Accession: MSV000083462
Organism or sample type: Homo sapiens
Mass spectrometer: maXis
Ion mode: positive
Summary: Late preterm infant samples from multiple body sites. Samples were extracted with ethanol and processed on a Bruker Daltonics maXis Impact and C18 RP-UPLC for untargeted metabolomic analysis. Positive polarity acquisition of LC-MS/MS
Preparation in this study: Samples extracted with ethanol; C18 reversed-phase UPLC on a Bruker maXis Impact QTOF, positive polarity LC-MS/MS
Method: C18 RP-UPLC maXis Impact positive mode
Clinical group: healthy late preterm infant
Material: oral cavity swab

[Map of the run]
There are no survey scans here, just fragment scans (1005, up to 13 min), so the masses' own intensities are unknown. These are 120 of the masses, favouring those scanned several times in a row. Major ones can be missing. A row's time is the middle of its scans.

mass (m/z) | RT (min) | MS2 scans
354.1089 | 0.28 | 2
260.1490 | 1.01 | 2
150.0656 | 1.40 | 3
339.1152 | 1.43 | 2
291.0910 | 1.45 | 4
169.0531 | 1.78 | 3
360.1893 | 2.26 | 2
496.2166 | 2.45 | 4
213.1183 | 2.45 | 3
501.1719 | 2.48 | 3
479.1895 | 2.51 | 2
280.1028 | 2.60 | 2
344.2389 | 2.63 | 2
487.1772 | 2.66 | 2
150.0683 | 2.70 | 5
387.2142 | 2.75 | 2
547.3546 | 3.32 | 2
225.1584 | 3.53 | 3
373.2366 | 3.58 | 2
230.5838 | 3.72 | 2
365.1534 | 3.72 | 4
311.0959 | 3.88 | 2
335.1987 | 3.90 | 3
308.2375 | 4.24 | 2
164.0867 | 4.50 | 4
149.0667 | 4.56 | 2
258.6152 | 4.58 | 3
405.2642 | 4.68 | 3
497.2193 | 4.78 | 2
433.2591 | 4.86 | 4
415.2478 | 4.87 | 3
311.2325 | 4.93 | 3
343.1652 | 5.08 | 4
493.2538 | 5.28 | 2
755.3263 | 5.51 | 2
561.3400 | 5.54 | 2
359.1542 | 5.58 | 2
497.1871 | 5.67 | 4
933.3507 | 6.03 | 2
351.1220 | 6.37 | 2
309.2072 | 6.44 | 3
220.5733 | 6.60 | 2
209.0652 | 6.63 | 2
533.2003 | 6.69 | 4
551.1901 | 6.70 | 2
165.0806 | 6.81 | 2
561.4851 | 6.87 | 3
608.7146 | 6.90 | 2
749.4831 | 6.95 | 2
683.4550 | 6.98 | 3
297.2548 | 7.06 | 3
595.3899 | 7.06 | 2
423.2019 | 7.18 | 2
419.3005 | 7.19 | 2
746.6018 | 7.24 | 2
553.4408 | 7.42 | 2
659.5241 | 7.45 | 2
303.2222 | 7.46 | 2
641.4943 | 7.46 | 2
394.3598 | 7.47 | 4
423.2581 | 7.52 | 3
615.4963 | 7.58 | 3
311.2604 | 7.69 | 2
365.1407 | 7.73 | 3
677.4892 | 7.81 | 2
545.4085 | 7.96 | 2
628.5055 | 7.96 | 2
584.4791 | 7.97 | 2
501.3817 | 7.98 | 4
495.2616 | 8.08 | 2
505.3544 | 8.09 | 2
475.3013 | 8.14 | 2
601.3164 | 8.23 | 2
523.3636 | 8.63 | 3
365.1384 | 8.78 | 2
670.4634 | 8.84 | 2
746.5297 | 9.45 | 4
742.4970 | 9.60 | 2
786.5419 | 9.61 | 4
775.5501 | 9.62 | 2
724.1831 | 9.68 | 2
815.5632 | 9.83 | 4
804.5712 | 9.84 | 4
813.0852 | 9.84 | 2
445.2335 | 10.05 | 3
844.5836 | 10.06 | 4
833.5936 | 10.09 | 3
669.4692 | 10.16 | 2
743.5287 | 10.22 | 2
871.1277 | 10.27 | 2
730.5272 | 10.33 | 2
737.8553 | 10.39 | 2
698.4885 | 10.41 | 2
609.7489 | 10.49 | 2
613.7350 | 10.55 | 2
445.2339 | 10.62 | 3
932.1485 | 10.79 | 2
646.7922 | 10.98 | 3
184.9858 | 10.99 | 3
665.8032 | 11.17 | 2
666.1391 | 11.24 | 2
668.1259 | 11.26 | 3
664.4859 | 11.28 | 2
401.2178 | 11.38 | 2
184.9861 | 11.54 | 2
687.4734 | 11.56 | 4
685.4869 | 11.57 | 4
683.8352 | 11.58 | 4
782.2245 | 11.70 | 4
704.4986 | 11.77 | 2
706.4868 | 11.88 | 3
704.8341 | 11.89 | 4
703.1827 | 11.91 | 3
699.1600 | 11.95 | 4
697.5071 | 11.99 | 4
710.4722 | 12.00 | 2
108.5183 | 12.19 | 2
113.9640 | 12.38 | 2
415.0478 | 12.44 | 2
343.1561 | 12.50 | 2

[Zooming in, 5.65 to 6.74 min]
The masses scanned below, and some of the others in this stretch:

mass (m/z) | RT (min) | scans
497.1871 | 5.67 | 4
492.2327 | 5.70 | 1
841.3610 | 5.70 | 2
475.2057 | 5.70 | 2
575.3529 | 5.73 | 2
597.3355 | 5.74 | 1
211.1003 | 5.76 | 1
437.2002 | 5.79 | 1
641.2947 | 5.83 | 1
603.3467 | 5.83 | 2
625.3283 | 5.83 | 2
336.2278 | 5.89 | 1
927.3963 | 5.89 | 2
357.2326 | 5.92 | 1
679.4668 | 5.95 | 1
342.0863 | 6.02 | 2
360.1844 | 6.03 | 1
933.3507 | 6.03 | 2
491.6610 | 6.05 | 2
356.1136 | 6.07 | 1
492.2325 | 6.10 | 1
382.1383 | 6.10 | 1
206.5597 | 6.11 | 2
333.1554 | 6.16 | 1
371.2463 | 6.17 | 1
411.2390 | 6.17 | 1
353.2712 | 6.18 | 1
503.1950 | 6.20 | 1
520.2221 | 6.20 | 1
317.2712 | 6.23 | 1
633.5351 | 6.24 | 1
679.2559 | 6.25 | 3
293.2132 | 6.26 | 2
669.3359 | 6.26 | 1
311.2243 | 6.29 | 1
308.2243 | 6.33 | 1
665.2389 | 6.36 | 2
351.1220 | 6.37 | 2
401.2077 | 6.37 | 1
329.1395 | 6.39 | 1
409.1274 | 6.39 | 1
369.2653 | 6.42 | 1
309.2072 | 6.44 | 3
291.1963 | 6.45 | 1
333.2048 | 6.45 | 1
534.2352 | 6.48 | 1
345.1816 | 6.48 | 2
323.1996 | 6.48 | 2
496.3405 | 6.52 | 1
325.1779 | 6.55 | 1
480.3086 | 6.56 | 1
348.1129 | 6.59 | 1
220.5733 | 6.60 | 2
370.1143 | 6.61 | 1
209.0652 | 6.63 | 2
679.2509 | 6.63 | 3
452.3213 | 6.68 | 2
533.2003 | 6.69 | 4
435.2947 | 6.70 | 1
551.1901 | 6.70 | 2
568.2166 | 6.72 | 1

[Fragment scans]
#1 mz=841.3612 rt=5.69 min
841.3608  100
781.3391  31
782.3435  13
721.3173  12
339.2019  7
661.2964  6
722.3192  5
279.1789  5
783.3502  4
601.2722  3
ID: Mass differences fit C2H4O2 to 781.3391, C6H12O6 to 661.2964.

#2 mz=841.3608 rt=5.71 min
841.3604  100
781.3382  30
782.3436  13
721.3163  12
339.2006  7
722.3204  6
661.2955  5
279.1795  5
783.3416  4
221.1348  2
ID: Mass differences fit C2H4O2 to 781.3382, C6H12O6 to 661.2955.

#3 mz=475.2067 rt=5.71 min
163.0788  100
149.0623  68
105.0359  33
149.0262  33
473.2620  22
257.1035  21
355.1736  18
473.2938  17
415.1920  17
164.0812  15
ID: No confident match or formula.

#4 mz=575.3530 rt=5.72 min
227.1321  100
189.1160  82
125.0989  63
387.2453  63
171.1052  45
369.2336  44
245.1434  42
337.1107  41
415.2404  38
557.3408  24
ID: Mass differences fit H2O to 557.3408.

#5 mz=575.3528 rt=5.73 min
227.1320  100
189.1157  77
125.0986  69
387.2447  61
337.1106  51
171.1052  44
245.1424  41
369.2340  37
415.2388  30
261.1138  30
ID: No confident match or formula.

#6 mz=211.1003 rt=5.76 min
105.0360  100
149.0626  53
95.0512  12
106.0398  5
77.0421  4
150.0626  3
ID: Formula candidates: C8H19O4S+, score 0.64. If right, neutral C8H18O4S, [M+H]+. Assuming C8H19O4S+: assigned ions: 149.0626 C6H13O2S+, 105.0360 C4H9OS+, 95.0512 C6H7O+, 77.0421 C3H9S+.

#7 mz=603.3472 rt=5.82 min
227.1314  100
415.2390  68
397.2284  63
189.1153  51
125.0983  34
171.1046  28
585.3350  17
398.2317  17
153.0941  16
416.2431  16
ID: Best ion formula, uncertain: C30H51O12+. Much of the strong signal is not assigned to this ion.

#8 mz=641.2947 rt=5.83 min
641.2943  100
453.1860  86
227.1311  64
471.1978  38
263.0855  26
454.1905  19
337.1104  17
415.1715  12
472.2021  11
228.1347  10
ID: Best ion formula, uncertain: C30H50KO12+.
Fragment ions: m/z 641.2943 C30H50KO12+ (precursor) | m/z 471.1978 C21H36KO9+ | m/z 453.1860 C21H34KO8+ | m/z 415.1715 C18H32KO8+

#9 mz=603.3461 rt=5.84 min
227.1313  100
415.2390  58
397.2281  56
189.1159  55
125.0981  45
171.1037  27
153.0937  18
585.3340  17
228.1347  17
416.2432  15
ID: Best ion formula, uncertain: C30H51O12+. Much of the strong signal is not assigned to this ion.

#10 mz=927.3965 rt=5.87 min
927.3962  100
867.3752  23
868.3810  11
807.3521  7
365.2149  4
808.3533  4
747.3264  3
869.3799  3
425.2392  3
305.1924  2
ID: Mass differences fit C2H4O2 to 867.3752, C6H12O6 to 747.3264.

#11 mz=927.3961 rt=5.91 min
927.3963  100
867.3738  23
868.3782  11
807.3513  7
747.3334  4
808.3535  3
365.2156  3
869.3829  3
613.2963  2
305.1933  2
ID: Mass differences fit C2H4O2 to 867.3738, C6H12O6 to 747.3334.

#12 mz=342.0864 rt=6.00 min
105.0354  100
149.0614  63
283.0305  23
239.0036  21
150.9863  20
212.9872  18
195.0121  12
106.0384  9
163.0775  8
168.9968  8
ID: No annotation.

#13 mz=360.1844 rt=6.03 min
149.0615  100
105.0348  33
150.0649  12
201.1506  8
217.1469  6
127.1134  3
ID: Best ion formula, uncertain: C20H26NO5+. Estimated probability 0.53.
Fragment ions: m/z 201.1506 C11H21O3+ | m/z 149.0615 C9H9O2+ | m/z 105.0348 C7H5O+

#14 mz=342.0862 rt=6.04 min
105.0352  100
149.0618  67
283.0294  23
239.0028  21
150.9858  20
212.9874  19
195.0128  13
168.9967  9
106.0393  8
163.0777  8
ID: No annotation.

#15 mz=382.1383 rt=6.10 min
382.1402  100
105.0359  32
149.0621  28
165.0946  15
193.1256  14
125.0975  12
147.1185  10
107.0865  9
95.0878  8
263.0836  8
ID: By mass alone: 107.0865 C8H11+. Formula candidates: C21H18F2N3O2+, score 0.09.

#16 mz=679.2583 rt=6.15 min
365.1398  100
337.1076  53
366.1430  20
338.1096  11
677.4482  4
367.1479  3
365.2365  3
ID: Formula candidates: C33H43O15+, score 0.32.

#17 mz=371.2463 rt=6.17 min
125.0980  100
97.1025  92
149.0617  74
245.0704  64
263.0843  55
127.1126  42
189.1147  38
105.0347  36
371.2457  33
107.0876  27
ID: By mass alone: 125.0980 C8H13O+, 107.0876 C8H11+, 97.1025 C7H13+. Formula candidates: C20H35O6+, score 0.09.

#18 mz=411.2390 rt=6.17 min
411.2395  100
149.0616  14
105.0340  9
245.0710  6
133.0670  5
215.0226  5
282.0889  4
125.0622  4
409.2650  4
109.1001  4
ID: Best ion formula, uncertain: C20H36NaO7+.
Fragment ions: m/z 411.2395 C20H36NaO7+ (precursor) | m/z 149.0616 C9H9O2+ | m/z 105.0340 C7H5O+

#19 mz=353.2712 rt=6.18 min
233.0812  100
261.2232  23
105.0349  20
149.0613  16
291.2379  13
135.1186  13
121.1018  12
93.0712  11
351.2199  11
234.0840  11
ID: Composition C21H37O4+; not identified further. Much of the strong signal is not assigned to this ion.

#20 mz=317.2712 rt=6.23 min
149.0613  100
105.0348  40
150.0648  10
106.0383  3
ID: C18H37O4+; most likely C18H36O4 as [M+H]+. No structure assigned. Much of the strong signal is not assigned to this ion.

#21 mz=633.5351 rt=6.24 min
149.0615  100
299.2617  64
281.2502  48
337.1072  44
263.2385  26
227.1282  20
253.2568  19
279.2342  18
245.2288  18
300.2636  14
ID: Appears at about the same time as scan 20, and together they fit one molecule, C18H36O4, as [M+H]+ there and [2M+H]+ here. The ion is then C36H73O8+.
Fragment ions: m/z 299.2617 C18H35O3+ | m/z 281.2502 C18H33O2+ | m/z 279.2342 C18H31O2+ | m/z 263.2385 C18H31O+ | m/z 245.2288 C18H29+ | m/z 227.1282 C12H19O4+ | m/z 149.0615 C9H9O2+

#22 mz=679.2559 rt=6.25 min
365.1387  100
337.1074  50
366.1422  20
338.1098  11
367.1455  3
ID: C38H40NaO10+; most likely C19H20O5 as [2M+Na]+. No structure assigned. Another ion of the same compound would help confirm this. Estimated probability 0.71.

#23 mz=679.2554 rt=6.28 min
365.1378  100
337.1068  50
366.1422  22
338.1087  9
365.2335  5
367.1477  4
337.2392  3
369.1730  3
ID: C38H40NaO10+; most likely C19H20O5 as [2M+Na]+. No structure assigned. Another ion of the same compound would help confirm this. Estimated probability 0.80.

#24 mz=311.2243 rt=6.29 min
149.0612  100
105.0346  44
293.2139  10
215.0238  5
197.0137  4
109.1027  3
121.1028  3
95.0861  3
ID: Composition C18H31O4+; not identified further. A better scan would help confirm this. Estimated probability 0.96.
Fragment ions: m/z 293.2139 C18H29O3+ | m/z 149.0612 C9H9O2+ | m/z 105.0346 C7H5O+

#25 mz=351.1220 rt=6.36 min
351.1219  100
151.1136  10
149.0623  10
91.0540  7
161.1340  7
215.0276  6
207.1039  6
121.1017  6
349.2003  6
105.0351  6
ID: Composition C21H19O5+; not identified further. A better scan would help confirm this.

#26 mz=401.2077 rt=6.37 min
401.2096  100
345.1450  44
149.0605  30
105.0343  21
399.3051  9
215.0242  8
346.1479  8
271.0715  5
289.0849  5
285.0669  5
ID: Mass differences fit C4H8 to 345.1450. Formula candidates: C22H29N2O5+, score 0.38.

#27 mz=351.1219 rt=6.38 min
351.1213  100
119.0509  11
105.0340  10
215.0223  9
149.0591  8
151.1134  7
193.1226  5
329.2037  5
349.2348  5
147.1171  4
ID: Composition C21H19O5+; not identified further. A better scan would help confirm this.

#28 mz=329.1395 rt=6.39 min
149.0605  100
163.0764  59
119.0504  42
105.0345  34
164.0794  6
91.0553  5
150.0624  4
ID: Tentatively 2-(2-benzoyloxyethoxy)ethyl 4-methylbenzoate, Cc1ccc(C(=O)OCCOCCOC(=O)c2ccccc2)cc1 (C19H20O5, [M+H]+). Estimated probability 0.61.
Fragment ions: m/z 163.0764 C10H11O2+ | m/z 149.0605 C9H9O2+ | m/z 119.0504 C8H7O+ | m/z 105.0345 C7H5O+ | m/z 91.0553 C7H7+
Possible structures for C19H20O5 [M+H]+ (probability): 2-(2-benzoyloxyethoxy)ethyl 4-methylbenzoate, Cc1ccc(C(=O)OCCOCCOC(=O)c2ccccc2)cc1 0.61 | something else 0.39

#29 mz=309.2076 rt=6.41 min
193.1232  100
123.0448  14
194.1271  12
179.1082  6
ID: C18H29O4+; most likely C18H28O4 as [M+H]+. No structure assigned. Estimated probability 0.82.
Fragment ions: m/z 193.1232 C12H17O2+ | m/z 179.1082 C11H15O2+ | m/z 123.0448 C7H7O2+

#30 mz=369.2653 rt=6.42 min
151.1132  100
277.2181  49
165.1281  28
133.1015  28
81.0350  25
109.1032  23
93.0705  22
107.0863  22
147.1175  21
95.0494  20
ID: Likely the lipid MG 18:3;O (C21H36O5, [M+H]+). Estimated probability 0.72.
Fragment ions: m/z 277.2181 C18H29O2+ | m/z 165.1281 C11H17O+ | m/z 151.1132 C10H15O+ | m/z 147.1175 C11H15+ | m/z 133.1015 C10H13+ | m/z 109.1032 C8H13+ | m/z 107.0863 C8H11+ | m/z 95.0494 C6H7O+ | m/z 93.0705 C7H9+ | m/z 81.0350 C5H5O+

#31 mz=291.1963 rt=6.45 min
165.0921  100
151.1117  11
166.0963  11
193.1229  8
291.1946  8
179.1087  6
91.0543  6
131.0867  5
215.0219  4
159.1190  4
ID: Appears at about the same time as scan 29, and the two masses fit one molecule, C18H28O4, as [M+H]+ there and [M+H-H2O]+ here. That would make the ion C18H27O3+.
Fragment ions: m/z 291.1946 C18H27O3+ (precursor) | m/z 193.1229 C12H17O2+ | m/z 179.1087 C11H15O2+ | m/z 165.0921 C10H13O2+ | m/z 159.1190 C12H15+ | m/z 151.1117 C10H15O+ | m/z 131.0867 C10H11+ | m/z 91.0543 C7H7+

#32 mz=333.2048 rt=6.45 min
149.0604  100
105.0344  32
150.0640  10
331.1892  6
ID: Best ion formula, uncertain: C18H30NaO4+. Another ion of the same compound would help confirm this. Estimated probability 0.77.
Fragment ions: m/z 149.0604 C9H9O2+ | m/z 105.0344 C7H5O+

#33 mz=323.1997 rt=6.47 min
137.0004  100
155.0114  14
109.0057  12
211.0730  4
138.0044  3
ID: Likely butyl 3-dibutoxyphosphorylpropanoate, CCCCOC(=O)CCP(=O)(OCCCC)OCCCC (C15H31O5P, [M+H]+). Estimated probability 0.72.
Fragment ions: m/z 137.0004 C3H6O4P+ | m/z 109.0057 C2H6O3P+
Possible structures for C15H31O5P [M+H]+ (probability): butyl 3-dibutoxyphosphorylpropanoate, CCCCOC(=O)CCP(=O)(OCCCC)OCCCC 0.72 | something else 0.28

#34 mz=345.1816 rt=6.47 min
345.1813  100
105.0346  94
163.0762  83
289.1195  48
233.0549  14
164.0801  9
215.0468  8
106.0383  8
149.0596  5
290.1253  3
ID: Elutes with scan 33, and the two masses fit one molecule, C15H31O5P, as [M+H]+ there and [M+Na]+ here. The ion is then C15H31NaO5P+.
Fragment ions: m/z 345.1813 C15H31NaO5P+ (precursor) | m/z 289.1195 C11H23NaO5P+ | m/z 233.0549 C7H15NaO5P+ | m/z 215.0468 C7H13NaO4P+ | m/z 163.0762 C10H11O2+ | m/z 149.0596 C9H9O2+ | m/z 105.0346 C7H5O+
Possible structures for C15H31O5P [M+Na]+ (probability): butyl 3-dibutoxyphosphorylpropanoate, CCCCOC(=O)CCP(=O)(OCCCC)OCCCC 0.33 | butyl 2-dibutoxyphosphorylpropanoate, CCCCOC(=O)C(C)P(=O)(OCCCC)OCCCC 0.05 | something else 0.62

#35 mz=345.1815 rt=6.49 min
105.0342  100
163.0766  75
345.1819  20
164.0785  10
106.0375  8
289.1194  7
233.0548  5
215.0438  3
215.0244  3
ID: Elutes with scan 33, and the two masses fit one molecule, C15H31O5P, as [M+H]+ there and [M+Na]+ here. Tentatively butyl 3-dibutoxyphosphorylpropanoate, CCCCOC(=O)CCP(=O)(OCCCC)OCCCC (C15H31O5P, [M+Na]+). Another ion of the same compound would help confirm this. Estimated probability 0.68.
Fragment ions: m/z 345.1819 C15H31NaO5P+ (precursor) | m/z 289.1194 C11H23NaO5P+ | m/z 233.0548 C7H15NaO5P+ | m/z 163.0766 C10H11O2+ | m/z 105.0342 C7H5O+

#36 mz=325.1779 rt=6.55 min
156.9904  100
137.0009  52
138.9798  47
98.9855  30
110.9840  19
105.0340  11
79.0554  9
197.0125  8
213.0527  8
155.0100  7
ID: C14H30O6P+; most likely C14H29O6P as [M+H]+. No structure assigned. A better scan would help confirm this. Estimated probability 0.84.
Fragment ions: m/z 213.0527 C6H14O6P+ | m/z 156.9904 C2H6O6P+ | m/z 155.0100 C3H8O5P+ | m/z 138.9798 C2H4O5P+ | m/z 137.0009 C3H6O4P+ | m/z 110.9840 CH4O4P+ | m/z 105.0340 C7H5O+ | m/z 98.9855 H4O4P+ | m/z 79.0554 C6H7+

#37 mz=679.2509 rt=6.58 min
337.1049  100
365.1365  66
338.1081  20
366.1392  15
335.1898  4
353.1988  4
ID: Best ion formula, uncertain: C38H40NaO10+. Another ion of the same compound would help confirm this. Estimated probability 0.64.
Fragment ions: m/z 335.1898 C19H27O5+

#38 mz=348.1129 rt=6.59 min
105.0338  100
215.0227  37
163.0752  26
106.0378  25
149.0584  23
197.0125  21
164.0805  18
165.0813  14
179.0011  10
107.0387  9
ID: Unassigned.

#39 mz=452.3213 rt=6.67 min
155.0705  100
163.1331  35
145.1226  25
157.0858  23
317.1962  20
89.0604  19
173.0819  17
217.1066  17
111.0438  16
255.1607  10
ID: Tentatively Bis[2-(2-butoxyethoxy)ethyl] hexandioate, CCCCOCCOCCOC(=O)CCCCC(=O)OCCOCCOCCCC (C22H42O8, [M+NH4]+). Estimated probability 0.67.
Fragment ions: m/z 217.1066 C10H17O5+ | m/z 173.0819 C8H13O4+ | m/z 163.1331 C8H19O3+ | m/z 157.0858 C8H13O3+ | m/z 155.0705 C8H11O3+ | m/z 145.1226 C8H17O2+ | m/z 111.0438 C6H7O2+ | m/z 89.0604 C4H9O2+
Possible structures for C22H42O8 [M+NH4]+ (probability): Bis[2-(2-butoxyethoxy)ethyl] hexandioate, CCCCOCCOCCOC(=O)CCCCC(=O)OCCOCCOCCCC 0.67 | bis[2-[2-(2-methylpropoxy)ethoxy]ethyl] hexanedioate, CC(C)COCCOCCOC(=O)CCCCC(=O)OCCOCCOCC(C)C 0.05 | something else 0.28

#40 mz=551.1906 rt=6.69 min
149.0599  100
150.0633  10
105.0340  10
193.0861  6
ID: Composition C30H31O10+; not identified further. A better scan would help confirm this. Estimated probability 0.95.
Fragment ions: m/z 193.0861 C11H13O3+ | m/z 149.0599 C9H9O2+ | m/z 105.0340 C7H5O+

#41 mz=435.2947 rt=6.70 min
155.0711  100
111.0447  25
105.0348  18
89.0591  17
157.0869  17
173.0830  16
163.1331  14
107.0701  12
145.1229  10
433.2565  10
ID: Elutes with scan 39, and the two masses fit one molecule, C22H42O8, as [M+NH4]+ there and [M+H]+ here. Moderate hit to Bis[2-(2-butoxyethoxy)ethyl] hexandioate, CCCCOCCOCCOC(=O)CCCCC(=O)OCCOCCOCCCC; C22H42O8 as [M+H]+. The formula is firmer than the structure.
Fragment ions: m/z 173.0830 C8H13O4+ | m/z 163.1331 C8H19O3+ | m/z 157.0869 C8H13O3+ | m/z 155.0711 C8H11O3+ | m/z 145.1229 C8H17O2+ | m/z 111.0447 C6H7O2+ | m/z 107.0701 C4H11O3+ | m/z 89.0591 C4H9O2+

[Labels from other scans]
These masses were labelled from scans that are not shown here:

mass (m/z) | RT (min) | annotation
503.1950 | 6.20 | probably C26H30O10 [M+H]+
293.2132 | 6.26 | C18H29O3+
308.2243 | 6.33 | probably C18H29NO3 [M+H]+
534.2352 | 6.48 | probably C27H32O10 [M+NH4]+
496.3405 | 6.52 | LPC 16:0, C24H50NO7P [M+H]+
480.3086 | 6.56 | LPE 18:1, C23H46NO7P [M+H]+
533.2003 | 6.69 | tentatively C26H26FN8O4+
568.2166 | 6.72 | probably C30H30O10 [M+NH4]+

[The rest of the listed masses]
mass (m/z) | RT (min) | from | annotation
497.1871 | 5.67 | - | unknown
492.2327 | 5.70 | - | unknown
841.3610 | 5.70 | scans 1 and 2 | unknown
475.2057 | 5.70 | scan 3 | unknown
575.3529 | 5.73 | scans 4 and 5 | unknown
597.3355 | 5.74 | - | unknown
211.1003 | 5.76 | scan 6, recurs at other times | unknown (perhaps background, or a peak's tail)
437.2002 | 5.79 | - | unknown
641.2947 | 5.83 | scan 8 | tentatively C30H50KO12+
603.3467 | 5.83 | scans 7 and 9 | tentatively C30H51O12+ (the spectrum may be mixed)
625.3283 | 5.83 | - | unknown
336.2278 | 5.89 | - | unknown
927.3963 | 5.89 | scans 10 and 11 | unknown
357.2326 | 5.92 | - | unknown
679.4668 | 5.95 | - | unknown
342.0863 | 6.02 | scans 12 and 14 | unknown
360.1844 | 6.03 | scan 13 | tentatively C20H26NO5+
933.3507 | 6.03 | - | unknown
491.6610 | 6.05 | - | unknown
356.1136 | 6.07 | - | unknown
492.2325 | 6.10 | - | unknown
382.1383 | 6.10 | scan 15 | unknown
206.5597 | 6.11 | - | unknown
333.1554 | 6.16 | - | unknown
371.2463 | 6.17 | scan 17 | unknown
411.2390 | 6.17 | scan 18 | tentatively C20H36NaO7+
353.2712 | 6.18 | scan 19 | probably C21H37O4+ (the spectrum may be mixed)
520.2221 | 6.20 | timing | probably [M+NH4]+ of the molecule that gives 503.1950 (C26H30O10)
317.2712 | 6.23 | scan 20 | probably C18H36O4 [M+H]+ (the spectrum may be mixed)
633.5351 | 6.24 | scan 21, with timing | probably [2M+H]+ of the molecule that gives 317.2712 (C18H36O4)
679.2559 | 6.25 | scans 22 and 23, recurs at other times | probably C19H20O5 [2M+Na]+ (perhaps background, or a peak's tail)
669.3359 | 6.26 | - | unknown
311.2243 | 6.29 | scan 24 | probably C18H31O4+
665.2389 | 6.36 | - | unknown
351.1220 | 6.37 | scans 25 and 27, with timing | probably C21H19O5+, though it may just be [M+Na]+ of the molecule that gives 329.1395 (tentatively 2-(2-benzoyloxyethoxy)ethyl 4-methylbenzoate), usually a lab contaminant
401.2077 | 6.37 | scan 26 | unknown
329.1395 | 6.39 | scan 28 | tentatively 2-(2-benzoyloxyethoxy)ethyl 4-methylbenzoate, C19H20O5 [M+H]+, usually a lab contaminant
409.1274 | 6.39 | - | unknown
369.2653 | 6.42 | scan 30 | likely MG 18:3;O, C21H36O5 [M+H]+
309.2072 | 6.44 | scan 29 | probably C18H28O4 [M+H]+
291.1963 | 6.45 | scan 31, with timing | probably [M+H-H2O]+ of the molecule that gives 309.2072 (C18H28O4)
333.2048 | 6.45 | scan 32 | tentatively C18H30NaO4+
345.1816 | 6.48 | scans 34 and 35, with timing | probably [M+Na]+ of the molecule that gives 323.1996 (likely butyl 3-dibutoxyphosphorylpropanoate), usually a lab contaminant
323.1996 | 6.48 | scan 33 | likely butyl 3-dibutoxyphosphorylpropanoate, C15H31O5P [M+H]+, usually a lab contaminant
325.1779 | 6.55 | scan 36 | probably C14H29O6P [M+H]+
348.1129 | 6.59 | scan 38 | unknown
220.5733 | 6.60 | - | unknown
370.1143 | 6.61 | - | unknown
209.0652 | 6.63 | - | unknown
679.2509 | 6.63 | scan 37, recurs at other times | tentatively C38H40NaO10+ (perhaps background, or a peak's tail)
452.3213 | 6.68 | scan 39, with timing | probably [M+NH4]+ of the molecule that gives 435.2947 (tentatively Bis[2-(2-butoxyethoxy)ethyl] hexandioate or an isomer), usually a lab contaminant
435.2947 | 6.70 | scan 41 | tentatively Bis[2-(2-butoxyethoxy)ethyl] hexandioate or an isomer, C22H42O8 [M+H]+, usually a lab contaminant
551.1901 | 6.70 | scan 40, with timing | probably [M+H]+ of the molecule that gives 568.2166 (C30H30O10)

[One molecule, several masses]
- At 6.20 min, 2 masses probably come from one molecule, C26H30O10: 503.1950 [M+H]+ and 520.2221 [M+NH4]+.
- At 6.23 min, 2 masses probably come from one molecule, C18H36O4: 317.2712 [M+H]+ and 633.5351 [2M+H]+.
- At 6.44 min, 2 masses probably come from one molecule, C18H28O4: 309.2072 [M+H]+ and 291.1963 [M+H-H2O]+.
- At 6.48 min, 2 masses probably come from one molecule, likely butyl 3-dibutoxyphosphorylpropanoate (C15H31O5P), usually a lab contaminant: 323.1996 [M+H]+ and 345.1816 [M+Na]+.
- At 6.70 min, 2 masses probably come from one molecule, tentatively Bis[2-(2-butoxyethoxy)ethyl] hexandioate or an isomer (C22H42O8), usually a lab contaminant: 435.2947 [M+H]+ and 452.3213 [M+NH4]+.
- At 6.72 min, 2 masses probably come from one molecule, C30H30O10: 568.2166 [M+NH4]+ and 551.1901 [M+H]+.